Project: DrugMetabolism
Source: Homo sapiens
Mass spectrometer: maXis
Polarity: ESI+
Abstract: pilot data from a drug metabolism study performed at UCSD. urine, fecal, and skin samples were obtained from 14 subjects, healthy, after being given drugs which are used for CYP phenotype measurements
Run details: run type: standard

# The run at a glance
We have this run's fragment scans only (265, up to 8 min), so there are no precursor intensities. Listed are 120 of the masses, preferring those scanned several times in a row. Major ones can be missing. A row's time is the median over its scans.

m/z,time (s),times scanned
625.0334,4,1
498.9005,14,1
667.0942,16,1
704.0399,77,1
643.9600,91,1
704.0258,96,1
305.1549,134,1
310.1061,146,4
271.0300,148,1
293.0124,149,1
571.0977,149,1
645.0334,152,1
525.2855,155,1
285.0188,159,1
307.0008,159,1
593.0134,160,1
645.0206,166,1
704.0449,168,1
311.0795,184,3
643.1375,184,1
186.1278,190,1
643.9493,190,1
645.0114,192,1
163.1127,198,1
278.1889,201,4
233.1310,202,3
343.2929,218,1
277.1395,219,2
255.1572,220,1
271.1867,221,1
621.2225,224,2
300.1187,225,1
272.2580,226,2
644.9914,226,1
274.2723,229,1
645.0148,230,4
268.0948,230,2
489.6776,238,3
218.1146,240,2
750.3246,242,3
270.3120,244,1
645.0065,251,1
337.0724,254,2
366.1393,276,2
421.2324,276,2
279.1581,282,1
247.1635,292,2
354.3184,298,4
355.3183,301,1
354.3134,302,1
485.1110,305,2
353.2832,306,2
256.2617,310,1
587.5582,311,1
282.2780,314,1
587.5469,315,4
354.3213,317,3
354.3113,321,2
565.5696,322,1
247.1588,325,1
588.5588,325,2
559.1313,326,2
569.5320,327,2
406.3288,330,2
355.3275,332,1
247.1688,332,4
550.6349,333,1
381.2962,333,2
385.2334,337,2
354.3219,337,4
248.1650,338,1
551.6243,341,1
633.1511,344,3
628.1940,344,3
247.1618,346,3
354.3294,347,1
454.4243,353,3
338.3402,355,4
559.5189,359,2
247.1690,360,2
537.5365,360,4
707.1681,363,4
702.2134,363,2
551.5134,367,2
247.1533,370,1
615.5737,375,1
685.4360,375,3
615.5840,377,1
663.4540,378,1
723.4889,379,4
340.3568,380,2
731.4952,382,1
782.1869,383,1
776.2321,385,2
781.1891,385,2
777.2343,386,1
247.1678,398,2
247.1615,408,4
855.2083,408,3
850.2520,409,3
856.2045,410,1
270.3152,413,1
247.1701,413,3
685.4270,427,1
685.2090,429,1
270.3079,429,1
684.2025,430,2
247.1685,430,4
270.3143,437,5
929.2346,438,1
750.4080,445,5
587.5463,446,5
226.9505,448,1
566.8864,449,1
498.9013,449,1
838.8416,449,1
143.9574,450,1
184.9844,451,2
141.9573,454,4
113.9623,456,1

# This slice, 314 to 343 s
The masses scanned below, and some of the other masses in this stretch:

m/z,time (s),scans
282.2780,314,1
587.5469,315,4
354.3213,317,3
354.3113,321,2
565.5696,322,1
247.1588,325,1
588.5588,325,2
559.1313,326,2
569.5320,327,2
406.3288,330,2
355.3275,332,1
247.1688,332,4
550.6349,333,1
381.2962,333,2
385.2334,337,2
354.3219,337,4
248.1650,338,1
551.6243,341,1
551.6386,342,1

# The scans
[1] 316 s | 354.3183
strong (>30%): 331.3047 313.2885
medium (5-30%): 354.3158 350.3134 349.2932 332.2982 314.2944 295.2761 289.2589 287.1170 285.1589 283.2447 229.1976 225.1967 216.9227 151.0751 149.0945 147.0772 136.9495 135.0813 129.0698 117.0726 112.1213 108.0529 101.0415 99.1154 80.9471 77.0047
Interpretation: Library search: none. Formula: undetermined. Low-mass fragments fit 129.0698 C10H9+, 99.1154 C7H15+.

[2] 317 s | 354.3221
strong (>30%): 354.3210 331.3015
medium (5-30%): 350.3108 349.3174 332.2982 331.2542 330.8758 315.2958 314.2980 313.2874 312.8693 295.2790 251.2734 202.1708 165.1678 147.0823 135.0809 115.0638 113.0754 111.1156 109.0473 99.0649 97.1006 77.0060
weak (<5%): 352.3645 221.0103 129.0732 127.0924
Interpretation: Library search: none. Formula: undetermined. Low-mass fragments fit 111.1156 C8H15+, 109.0473 C3H9O4+, 97.1006 C7H13+.

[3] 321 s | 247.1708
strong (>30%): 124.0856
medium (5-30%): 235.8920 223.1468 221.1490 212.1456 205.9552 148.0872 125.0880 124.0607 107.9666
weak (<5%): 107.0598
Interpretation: Ion formula probably C16H23O2+. A better scan would help confirm this. Some main peaks are unassigned, so the spectrum may be mixed.

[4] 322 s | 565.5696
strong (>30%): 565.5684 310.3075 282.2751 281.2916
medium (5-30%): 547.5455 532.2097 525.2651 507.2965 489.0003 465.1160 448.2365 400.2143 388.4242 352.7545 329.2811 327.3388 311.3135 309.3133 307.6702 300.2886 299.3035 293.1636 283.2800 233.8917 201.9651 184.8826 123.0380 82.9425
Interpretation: The ion is C36H73N2O2+. A better scan would help confirm this.

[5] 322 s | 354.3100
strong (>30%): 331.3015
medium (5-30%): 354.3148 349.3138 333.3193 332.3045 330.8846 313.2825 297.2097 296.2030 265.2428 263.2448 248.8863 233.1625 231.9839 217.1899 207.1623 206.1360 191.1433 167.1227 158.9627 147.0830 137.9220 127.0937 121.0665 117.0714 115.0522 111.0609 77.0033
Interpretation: Ion formula probably C23H41NNa+. This ion alone may not settle the call. Some main peaks are unassigned, so the spectrum may be mixed.

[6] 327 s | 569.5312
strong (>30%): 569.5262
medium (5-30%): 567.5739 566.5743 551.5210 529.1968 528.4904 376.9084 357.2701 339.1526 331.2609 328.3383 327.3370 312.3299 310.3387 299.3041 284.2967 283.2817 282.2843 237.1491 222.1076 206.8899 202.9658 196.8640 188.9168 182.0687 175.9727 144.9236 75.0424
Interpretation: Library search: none. Formula: undetermined. Mass differences fit H2O to 551.5210. Low-mass fragments fit 75.0424 C3H7O2+.

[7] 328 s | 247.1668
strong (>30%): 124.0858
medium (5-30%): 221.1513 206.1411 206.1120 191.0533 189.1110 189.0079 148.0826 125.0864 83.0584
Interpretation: Assigned ions: 221.1513 C10H17N6+, 124.0858 C6H10N3+, 83.0584 C4H7N2+. Ion formula probably C12H19N6+.

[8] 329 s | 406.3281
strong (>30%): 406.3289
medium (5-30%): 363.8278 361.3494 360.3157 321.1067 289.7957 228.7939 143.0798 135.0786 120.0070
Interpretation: Ion formula probably C25H44NO3+. A better scan would help confirm this.

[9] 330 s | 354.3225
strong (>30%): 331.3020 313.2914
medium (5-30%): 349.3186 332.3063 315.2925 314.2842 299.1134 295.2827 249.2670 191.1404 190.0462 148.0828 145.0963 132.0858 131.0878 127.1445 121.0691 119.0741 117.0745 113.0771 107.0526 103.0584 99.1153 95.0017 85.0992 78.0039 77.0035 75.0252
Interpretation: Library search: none. Formula: undetermined. Low-mass fragments fit 99.1153 C7H15+, 85.0992 C6H13+.

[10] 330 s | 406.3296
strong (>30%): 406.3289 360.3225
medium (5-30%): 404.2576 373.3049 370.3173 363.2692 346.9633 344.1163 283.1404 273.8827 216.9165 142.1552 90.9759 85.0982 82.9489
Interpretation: Ion formula probably C25H44NO3+. A better scan would help confirm this.

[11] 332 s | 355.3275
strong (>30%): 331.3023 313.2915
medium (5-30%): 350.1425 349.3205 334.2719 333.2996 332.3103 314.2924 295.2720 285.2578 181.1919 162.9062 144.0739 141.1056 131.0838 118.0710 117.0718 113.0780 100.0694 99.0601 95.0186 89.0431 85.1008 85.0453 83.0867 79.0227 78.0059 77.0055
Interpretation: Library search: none. Formula: undetermined. Low-mass fragments fit 85.1008 C6H13+, 83.0867 C6H11+.

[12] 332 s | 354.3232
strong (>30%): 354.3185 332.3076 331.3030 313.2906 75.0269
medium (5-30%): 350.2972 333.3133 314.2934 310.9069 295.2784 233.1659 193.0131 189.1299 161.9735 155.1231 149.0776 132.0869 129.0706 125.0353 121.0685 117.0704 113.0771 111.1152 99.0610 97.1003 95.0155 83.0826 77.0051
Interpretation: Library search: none. Formula: undetermined. Low-mass fragments fit 111.1152 C8H15+, 97.1003 C7H13+.

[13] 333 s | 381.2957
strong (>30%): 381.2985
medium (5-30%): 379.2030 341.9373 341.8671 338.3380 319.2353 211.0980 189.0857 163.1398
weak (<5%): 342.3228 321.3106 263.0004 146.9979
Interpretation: The ion is C21H42NaO4+. This ion alone may not settle the call.

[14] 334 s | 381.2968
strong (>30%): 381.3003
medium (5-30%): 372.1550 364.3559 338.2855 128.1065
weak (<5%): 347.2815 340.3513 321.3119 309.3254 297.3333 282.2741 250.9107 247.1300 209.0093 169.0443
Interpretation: Ion formula probably C21H42NaO4+. This ion alone may not settle the call.

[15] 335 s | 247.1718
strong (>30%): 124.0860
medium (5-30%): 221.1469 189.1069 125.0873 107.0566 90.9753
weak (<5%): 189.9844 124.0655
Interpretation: Ion formula probably C16H23O2+. A better scan would help confirm this. Some main peaks are unassigned, so the spectrum may be mixed.

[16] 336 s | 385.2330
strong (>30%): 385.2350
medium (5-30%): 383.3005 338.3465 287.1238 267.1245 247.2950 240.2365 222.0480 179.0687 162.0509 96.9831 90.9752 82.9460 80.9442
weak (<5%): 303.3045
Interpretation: The ion is C22H34NaO4+. This ion alone may not settle the call.

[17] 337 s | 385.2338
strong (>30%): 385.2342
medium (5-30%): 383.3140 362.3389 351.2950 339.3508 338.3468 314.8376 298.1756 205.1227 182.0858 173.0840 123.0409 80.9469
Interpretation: The ion is C22H34NaO4+. This ion alone may not settle the call.

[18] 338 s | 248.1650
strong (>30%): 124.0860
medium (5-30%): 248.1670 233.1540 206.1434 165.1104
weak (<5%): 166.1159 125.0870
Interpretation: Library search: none. Candidate ion formulas, none certain: C15H22NO2+, score 0.62. The first would be C15H21NO2 as [M+H]+.

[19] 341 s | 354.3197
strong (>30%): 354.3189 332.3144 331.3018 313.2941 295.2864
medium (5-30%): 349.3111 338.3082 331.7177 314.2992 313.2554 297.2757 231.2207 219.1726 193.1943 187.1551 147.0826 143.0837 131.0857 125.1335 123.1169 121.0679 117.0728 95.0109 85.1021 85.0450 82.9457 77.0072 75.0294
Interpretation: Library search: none. Formula: undetermined. Low-mass fragments fit 131.0857 C10H11+, 125.1335 C9H17+, 123.1169 C9H15+, 85.1021 C6H13+.

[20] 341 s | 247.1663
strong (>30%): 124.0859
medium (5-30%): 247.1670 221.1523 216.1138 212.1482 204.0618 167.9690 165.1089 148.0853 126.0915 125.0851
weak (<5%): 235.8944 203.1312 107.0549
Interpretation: Ion formula probably C12H19N6+. A better scan would help confirm this.

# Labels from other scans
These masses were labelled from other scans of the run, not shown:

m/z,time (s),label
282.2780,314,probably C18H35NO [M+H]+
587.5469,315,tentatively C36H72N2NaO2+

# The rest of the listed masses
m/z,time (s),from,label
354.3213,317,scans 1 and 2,no label
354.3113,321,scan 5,tentatively C23H41NNa+ (the spectrum may be mixed)
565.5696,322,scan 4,probably C36H73N2O2+
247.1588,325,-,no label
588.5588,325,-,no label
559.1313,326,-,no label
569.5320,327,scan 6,no label
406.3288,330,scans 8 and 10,tentatively C25H44NO3+
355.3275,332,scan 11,no label
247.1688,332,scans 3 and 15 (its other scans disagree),tentatively C16H23O2+ (the spectrum may be mixed)
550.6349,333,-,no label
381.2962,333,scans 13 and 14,probably C21H42NaO4+
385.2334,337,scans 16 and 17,probably C22H34NaO4+
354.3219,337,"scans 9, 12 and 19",no label
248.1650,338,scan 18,no label
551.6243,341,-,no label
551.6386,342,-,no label